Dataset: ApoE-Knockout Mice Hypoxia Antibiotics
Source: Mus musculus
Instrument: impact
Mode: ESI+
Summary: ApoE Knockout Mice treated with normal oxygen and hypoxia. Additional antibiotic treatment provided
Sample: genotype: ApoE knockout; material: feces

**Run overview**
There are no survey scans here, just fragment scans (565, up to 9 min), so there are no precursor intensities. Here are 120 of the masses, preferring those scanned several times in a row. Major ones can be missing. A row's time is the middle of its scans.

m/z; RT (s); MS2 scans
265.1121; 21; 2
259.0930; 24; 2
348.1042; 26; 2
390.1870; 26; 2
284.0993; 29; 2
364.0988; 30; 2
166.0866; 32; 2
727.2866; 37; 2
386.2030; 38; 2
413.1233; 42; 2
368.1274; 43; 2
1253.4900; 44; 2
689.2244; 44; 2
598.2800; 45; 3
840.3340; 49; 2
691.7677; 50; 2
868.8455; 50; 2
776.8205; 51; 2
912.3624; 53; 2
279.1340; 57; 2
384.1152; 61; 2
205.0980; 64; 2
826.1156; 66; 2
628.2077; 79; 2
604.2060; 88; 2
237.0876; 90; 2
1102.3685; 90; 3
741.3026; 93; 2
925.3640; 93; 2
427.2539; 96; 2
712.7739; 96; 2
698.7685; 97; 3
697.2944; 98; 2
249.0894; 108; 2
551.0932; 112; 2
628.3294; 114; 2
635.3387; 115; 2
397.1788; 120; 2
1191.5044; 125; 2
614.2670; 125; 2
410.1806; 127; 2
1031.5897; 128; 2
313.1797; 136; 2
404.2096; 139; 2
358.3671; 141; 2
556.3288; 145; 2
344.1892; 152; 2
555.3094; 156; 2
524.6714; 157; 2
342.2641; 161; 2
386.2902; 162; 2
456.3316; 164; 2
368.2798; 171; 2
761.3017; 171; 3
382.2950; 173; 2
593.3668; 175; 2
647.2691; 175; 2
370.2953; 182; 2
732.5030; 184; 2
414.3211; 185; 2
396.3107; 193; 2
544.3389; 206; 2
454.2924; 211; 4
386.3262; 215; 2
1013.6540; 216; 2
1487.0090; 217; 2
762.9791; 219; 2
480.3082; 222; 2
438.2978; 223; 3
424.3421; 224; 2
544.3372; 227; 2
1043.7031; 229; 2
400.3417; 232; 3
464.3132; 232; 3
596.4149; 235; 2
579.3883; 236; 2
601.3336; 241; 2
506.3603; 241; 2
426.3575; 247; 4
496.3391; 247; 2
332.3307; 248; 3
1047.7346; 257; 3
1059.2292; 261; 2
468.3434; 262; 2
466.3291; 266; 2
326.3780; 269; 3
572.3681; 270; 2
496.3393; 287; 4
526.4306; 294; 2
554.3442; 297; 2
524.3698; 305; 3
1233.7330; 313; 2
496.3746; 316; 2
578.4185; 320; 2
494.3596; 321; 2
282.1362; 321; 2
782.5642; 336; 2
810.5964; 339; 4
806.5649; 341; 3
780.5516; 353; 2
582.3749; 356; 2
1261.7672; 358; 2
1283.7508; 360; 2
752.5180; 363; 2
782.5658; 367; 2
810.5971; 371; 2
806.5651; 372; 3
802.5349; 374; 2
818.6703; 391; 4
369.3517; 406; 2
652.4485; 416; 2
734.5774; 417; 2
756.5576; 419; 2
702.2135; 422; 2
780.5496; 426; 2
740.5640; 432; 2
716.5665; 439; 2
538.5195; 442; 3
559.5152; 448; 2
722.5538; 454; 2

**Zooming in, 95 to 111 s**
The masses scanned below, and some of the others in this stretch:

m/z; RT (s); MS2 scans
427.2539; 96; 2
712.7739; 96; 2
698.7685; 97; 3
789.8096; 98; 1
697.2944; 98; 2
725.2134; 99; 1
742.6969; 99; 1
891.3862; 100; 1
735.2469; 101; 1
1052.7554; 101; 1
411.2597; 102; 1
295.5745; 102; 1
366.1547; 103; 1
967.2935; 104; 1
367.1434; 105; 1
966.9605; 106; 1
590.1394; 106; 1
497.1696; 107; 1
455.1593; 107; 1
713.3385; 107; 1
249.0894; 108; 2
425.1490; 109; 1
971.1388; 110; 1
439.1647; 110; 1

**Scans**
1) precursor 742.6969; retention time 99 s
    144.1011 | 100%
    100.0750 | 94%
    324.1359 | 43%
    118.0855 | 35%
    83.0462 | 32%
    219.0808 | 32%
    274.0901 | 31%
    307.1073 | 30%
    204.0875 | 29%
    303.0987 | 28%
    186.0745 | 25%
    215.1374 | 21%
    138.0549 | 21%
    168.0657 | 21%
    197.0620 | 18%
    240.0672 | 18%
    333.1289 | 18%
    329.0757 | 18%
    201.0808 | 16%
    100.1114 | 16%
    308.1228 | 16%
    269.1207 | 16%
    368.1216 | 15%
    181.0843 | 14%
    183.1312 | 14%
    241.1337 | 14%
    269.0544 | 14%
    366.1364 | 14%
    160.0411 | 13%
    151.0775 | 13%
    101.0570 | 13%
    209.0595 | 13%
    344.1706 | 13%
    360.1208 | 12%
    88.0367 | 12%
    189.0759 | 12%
Low-mass fragments fit 168.0657 C8H10NO3+, 138.0549 C7H8NO2+, 118.0855 C5H12NO2+, 100.1114 C6H14N+.

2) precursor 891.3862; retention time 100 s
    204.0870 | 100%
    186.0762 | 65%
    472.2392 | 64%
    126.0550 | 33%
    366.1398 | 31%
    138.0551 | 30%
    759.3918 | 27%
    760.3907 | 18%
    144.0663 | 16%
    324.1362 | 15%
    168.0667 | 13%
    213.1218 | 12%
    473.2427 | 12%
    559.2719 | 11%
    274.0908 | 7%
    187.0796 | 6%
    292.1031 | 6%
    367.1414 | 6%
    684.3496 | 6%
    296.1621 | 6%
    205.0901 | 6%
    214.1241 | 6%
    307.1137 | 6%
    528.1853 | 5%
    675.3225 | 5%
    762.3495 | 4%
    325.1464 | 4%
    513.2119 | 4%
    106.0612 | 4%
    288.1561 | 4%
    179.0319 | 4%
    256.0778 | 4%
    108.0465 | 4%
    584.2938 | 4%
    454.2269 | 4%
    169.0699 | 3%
Low-mass fragments fit 138.0551 C7H8NO2+, 126.0550 C6H8NO2+.

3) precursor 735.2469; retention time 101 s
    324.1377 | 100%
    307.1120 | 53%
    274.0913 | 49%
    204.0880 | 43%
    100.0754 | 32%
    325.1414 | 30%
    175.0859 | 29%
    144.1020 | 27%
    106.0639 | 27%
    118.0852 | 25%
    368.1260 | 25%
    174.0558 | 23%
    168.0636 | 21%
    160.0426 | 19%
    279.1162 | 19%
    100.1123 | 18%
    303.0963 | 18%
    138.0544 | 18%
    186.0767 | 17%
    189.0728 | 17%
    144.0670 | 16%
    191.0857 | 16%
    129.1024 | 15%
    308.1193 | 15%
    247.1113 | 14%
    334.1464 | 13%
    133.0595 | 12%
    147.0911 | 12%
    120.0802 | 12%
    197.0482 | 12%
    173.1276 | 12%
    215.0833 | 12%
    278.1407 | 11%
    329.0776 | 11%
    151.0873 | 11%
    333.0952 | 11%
Best ion formula, uncertain: C32H43N6O10S2+. A better scan would help confirm this.
Peak assignments:
- 191.0857 C15H11+
- 175.0859 C10H11N2O+
- 173.1276 C8H17N2O2+
- 168.0636 C6H8N4O2+•
- 160.0426 C6H10NO2S+
- 147.0911 C9H11N2+
- 144.1020 C7H14NO2+
- 144.0670 C9H8N2+•
- 138.0544 C7H8NO2+
- 129.1024 C6H13N2O+
- 120.0802 C8H10N+
- 118.0852 C5H12NO2+
- 106.0639 C7H8N+
- 100.1123 C6H14N+
- 100.0754 C5H10NO+

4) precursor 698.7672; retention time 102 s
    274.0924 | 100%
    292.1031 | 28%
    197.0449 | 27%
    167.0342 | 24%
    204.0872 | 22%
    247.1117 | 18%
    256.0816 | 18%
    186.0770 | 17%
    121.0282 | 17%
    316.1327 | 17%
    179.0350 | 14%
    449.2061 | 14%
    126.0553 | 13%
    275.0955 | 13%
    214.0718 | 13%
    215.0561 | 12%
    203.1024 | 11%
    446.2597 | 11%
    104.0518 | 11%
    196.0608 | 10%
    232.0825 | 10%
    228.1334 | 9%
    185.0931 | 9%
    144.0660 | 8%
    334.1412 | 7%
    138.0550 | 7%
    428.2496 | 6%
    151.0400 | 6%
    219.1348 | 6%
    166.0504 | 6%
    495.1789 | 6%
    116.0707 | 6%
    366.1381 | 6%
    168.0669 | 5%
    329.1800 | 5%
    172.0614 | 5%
Low-mass fragments fit 144.0660 C6H10NO3+, 138.0550 C7H8NO2+, 126.0553 C6H8NO2+, 116.0707 C5H10NO2+.

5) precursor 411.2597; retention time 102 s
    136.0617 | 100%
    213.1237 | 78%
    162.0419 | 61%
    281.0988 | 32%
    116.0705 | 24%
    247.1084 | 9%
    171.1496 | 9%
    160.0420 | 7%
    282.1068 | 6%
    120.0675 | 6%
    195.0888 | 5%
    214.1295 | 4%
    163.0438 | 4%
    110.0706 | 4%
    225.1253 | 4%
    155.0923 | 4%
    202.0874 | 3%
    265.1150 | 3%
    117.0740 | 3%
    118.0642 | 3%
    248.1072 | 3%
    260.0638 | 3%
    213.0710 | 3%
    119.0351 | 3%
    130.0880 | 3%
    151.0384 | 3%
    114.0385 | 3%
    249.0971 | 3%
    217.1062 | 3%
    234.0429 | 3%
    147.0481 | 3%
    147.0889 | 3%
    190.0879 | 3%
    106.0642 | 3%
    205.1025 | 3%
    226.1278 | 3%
Ion formula C20H35N4O5+; adduct and structure open. Class: Polypeptides.
Peak assignments:
- 282.1068 C12H16N3O5+
- 281.0988 C12H15N3O5+•
- 213.1237 C10H17N2O3+
- 171.1496 C9H19N2O+
- 162.0419 C8H6N2O2+•
- 116.0705 C5H10NO2+

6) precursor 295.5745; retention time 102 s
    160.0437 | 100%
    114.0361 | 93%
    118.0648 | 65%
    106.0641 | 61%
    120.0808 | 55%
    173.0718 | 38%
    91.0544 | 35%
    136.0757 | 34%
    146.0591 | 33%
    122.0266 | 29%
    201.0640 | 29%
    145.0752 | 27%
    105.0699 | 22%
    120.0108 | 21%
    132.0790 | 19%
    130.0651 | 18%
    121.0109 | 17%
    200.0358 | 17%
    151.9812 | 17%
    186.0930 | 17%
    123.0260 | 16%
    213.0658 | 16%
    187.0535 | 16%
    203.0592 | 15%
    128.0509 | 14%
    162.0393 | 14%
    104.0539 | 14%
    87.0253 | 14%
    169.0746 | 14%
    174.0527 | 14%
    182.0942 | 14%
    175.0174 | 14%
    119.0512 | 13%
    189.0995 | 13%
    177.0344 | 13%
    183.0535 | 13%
Low-mass fragments fit 91.0544 C7H7+. Possible markers: 91.0544 (benzyl or tropylium).

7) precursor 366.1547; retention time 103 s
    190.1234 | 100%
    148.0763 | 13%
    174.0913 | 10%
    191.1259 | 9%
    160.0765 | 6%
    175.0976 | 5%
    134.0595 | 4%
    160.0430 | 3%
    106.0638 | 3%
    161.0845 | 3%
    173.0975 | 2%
Ion formula C18H24NO7+; adduct and structure open. A better scan would help confirm this.

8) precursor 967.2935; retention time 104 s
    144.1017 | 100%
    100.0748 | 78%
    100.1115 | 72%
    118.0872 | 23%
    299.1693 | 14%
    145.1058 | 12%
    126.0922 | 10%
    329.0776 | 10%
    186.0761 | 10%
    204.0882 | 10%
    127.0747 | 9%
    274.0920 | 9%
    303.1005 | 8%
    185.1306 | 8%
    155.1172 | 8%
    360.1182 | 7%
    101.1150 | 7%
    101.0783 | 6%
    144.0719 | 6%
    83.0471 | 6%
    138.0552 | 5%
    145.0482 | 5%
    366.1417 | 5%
Low-mass fragments fit 144.1017 C7H14NO2+, 100.1115 C6H14N+.

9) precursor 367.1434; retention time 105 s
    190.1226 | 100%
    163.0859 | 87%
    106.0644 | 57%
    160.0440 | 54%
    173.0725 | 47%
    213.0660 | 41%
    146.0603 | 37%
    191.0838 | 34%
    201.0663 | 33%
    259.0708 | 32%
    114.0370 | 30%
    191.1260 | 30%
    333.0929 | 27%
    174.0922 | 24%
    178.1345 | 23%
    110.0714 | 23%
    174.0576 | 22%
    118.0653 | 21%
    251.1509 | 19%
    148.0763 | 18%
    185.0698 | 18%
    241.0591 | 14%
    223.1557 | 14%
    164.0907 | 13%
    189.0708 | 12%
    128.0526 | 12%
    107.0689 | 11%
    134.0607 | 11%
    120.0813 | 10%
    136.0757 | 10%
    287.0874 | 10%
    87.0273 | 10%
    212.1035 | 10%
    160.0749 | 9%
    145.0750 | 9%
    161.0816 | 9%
Best ion formula, uncertain: C16H23N4O4S+.
Peak assignments:
- 259.0708 C13H11N2O4+
- 241.0591 C13H9N2O3+
- 223.1557 C11H19N4O+
- 213.0660 C12H9N2O2+
- 201.0663 C11H9N2O2+
- 191.0838 C7H15N2O2S+
- 190.1226 C12H16NO+
- 178.1345 C12H18O+•
- 174.0576 C7H12NO2S+
- 163.0859 C9H11N2O+
- 161.0816 C8H9N4+
- 160.0749 C10H10NO+
- 148.0763 C9H10NO+
- 146.0603 C9H8NO+
- 145.0750 C9H9N2+
- 136.0757 C8H10NO+
- 134.0607 C8H8NO+
- 128.0526 C6H10NS+
- 120.0813 C8H10N+
- 118.0653 C8H8N+
- 114.0370 C5H8NS+
- 110.0714 C5H8N3+
- 106.0644 C7H8N+
Possible structures (probability):
- Ampicillin, CC1(C)SC2C(NC(=O)C(N)c3ccccc3)C(=O)N2C1C(=O)O as [M+NH4]+ 0.22
- CC1(C)SC(C(NC(=O)C(N)c2ccccc2)C(N)=O)NC1C(=O)O as [M+H]+ (in silico) 0.08
- not listed 0.70

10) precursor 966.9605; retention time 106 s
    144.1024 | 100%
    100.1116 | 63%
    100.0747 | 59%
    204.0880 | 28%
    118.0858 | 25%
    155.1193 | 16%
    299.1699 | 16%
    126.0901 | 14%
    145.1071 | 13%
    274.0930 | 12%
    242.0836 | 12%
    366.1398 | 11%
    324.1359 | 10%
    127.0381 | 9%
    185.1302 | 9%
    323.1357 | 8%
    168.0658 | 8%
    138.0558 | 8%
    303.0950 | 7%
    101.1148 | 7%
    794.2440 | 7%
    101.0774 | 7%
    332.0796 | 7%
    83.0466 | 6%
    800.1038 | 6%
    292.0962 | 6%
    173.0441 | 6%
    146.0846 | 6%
Low-mass fragments fit 168.0658 C8H10NO3+, 144.1024 C7H14NO2+, 118.0858 C5H12NO2+, 100.1116 C6H14N+.

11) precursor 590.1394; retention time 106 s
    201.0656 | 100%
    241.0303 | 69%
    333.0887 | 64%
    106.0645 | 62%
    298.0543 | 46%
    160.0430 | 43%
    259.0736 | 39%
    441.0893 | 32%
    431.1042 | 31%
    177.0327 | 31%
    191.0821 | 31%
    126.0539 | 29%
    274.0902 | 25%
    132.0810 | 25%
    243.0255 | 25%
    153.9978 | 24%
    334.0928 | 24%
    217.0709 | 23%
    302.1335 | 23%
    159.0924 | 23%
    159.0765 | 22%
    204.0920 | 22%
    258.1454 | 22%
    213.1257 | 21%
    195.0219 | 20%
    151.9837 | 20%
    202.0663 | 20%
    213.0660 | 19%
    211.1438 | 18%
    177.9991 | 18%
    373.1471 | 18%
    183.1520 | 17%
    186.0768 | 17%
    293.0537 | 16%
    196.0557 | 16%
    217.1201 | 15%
Likely formula C22H31N5O8S3 ([M+H]+, ion C22H32N5O8S3+).
Peak assignments:
- 441.0893 C17H21N4O6S2+
- 217.1201 C12H15N3O+•
- 213.1257 C13H15N3+•
- 211.1438 C11H19N2O2+
- 196.0557 C4H10N3O6+
- 191.0821 C10H11N2O2+
- 186.0768 C9H8N5+
- 160.0430 C6H10NO2S+
- 159.0765 C6H11N2O3+
- 151.9837 C3H6NO2S2+
- 132.0810 C9H10N+
- 126.0539 C6H8NO2+
- 106.0645 C7H8N+
Possible structures for C22H31N5O8S3 [M+H]+ (probability):
- CC1(C)SC(C(NC(=O)C(N)c2ccccc2)C(=O)NC(CSSCC(N)C(=O)O)C(=O)O)NC1C(=O)O (in silico) 0.21
- not listed 0.79

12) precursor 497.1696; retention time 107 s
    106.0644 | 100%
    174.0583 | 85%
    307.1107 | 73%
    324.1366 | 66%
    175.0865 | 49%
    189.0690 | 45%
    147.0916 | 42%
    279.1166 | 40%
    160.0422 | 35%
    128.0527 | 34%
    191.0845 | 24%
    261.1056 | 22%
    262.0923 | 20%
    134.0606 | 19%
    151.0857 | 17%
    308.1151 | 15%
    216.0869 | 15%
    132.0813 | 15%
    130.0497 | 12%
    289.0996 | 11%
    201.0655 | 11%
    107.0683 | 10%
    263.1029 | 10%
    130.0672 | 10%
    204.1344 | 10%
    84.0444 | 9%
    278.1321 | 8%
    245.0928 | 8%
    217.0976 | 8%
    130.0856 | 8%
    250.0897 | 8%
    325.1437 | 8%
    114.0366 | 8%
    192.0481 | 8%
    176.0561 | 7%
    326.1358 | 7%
Probably not a sample metabolite as such: calcium adduct ion, CaC17H35N3O9S+.

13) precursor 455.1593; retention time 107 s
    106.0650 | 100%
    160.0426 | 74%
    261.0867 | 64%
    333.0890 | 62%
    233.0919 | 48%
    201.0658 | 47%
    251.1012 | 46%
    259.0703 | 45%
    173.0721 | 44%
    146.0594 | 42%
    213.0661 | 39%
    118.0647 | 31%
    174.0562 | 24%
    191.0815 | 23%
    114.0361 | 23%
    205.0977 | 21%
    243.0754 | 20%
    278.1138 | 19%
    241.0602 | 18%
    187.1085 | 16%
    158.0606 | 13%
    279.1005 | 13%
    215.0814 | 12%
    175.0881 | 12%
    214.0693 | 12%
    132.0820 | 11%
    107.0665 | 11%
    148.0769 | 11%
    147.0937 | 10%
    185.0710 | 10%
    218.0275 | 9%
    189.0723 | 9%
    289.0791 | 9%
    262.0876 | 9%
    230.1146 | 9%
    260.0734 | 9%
Likely formula C19H26N4O7S ([M+H]+, ion C19H27N4O7S+).
Peak assignments:
- 333.0890 C16H17N2O4S+
- 278.1138 C13H16N3O4+
- 251.1012 C12H15N2O4+
- 233.0919 C12H13N2O3+
- 205.0977 C11H13N2O2+
- 191.0815 C10H11N2O2+
- 189.0723 C12H13S+
- 185.0710 C11H9N2O+
- 160.0426 C6H10NO2S+
- 158.0606 C10H8NO+
- 146.0594 C9H8NO+
- 118.0647 C8H8N+
- 114.0361 C5H8NS+
- 106.0650 C7H8N+
Possible structures for C19H26N4O7S [M+H]+ (probability):
- CC1(C)SC(C(NC(=O)C(N)c2ccccc2)C(=O)NC(CO)C(=O)O)NC1C(=O)O (in silico) 0.15
- not listed 0.85

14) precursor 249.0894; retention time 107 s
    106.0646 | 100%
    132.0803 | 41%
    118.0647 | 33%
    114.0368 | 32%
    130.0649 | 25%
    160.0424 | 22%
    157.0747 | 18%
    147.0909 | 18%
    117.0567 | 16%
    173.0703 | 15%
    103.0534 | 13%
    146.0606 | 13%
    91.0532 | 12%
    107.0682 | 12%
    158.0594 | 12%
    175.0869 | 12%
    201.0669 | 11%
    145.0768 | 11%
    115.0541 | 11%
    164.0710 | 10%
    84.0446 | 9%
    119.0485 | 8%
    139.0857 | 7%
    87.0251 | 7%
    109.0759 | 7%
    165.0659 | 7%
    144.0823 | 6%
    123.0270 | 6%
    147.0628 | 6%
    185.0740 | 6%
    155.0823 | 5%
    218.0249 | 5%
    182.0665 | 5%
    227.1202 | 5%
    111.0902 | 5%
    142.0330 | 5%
Low-mass fragments fit 147.0909 C9H11N2+, 132.0803 C9H10N+, 130.0649 C9H8N+, 118.0647 C8H8N+, 115.0541 C9H7+, 109.0759 C6H9N2+, 106.0646 C7H8N+, 103.0534 C8H7+, 91.0532 C7H7+, 84.0446 C4H6NO+. Possible markers: 130.0649 (indole methylene). Candidate ion formulas, none certain: C12H14ClN4+, score 0.37; C9H17N2O4S+, score 0.13.

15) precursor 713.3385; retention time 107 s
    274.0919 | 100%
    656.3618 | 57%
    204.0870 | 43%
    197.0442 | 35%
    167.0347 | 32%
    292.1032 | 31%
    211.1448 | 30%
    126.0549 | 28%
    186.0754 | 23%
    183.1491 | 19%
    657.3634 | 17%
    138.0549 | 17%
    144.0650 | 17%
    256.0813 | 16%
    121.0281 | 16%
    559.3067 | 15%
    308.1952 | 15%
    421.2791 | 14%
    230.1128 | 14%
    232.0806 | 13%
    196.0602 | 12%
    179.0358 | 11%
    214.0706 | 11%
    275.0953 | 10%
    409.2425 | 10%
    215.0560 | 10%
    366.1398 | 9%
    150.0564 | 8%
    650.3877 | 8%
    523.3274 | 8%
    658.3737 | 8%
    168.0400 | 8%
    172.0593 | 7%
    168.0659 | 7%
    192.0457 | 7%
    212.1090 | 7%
Low-mass fragments fit 168.0659 C8H10NO3+, 144.0650 C6H10NO3+, 138.0549 C7H8NO2+, 126.0549 C6H8NO2+.

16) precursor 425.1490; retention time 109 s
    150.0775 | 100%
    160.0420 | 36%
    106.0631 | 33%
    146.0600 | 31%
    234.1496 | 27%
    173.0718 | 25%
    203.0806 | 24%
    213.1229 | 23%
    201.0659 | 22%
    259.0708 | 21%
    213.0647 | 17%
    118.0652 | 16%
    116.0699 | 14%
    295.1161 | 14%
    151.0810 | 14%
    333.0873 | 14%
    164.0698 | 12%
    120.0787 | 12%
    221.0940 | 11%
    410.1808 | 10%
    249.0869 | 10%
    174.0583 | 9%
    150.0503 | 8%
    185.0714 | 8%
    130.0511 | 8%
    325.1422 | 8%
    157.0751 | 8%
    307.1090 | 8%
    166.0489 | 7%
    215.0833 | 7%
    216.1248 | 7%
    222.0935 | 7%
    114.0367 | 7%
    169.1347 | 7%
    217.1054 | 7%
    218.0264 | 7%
Likely formula C18H24N4O6S ([M+H]+, ion C18H25N4O6S+).
Peak assignments:
- 333.0873 C11H17N4O6S+
- 307.1090 C15H19N2O3S+
- 295.1161 C15H19O6+
- 249.0869 C12H13N2O4+
- 222.0935 C12H16NOS+
- 218.0264 C11H8NO2S+
- 215.0833 C9H15N2O2S+
- 213.1229 C10H17N2O3+
- 203.0806 C11H11N2O2+
- 201.0659 C11H9N2O2+
- 185.0714 C11H9N2O+
- 174.0583 C7H12NO2S+
- 166.0489 C8H8NO3+
- 164.0698 C9H10NO2+
- 160.0420 C6H10NO2S+
- 157.0751 C10H9N2+
- 150.0775 C8H10N2O+•
- 150.0503 C3H8N3O4+
- 146.0600 C9H8NO+
- 118.0652 C8H8N+
- 116.0699 C5H10NO2+
- 114.0367 C5H8NS+
Possible structures for C18H24N4O6S [M+H]+ (probability):
- CC1(C)SC(C(NC(=O)C(N)c2ccccc2)C(=O)NCC(=O)O)NC1C(=O)O (in silico) 0.20
- not listed 0.80

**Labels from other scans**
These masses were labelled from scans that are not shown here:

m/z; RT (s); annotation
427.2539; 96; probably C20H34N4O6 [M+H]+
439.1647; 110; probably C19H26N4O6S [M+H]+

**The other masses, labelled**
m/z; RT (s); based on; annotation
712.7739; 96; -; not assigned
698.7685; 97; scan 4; not assigned
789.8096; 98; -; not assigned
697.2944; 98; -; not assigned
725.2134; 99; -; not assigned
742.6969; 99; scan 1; not assigned
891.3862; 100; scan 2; not assigned
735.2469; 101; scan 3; tentatively C32H43N6O10S2+
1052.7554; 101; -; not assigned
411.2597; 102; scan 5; C20H35N4O5+
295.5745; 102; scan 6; not assigned
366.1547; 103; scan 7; probably C18H24NO7+
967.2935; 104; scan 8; not assigned
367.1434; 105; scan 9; tentatively C16H23N4O4S+
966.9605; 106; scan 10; not assigned
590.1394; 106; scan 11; probably C22H31N5O8S3 [M+H]+
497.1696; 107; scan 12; probably a calcium adduct ion
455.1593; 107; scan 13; probably C19H26N4O7S [M+H]+
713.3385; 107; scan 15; not assigned
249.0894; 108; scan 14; not assigned
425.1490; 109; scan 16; probably C18H24N4O6S [M+H]+
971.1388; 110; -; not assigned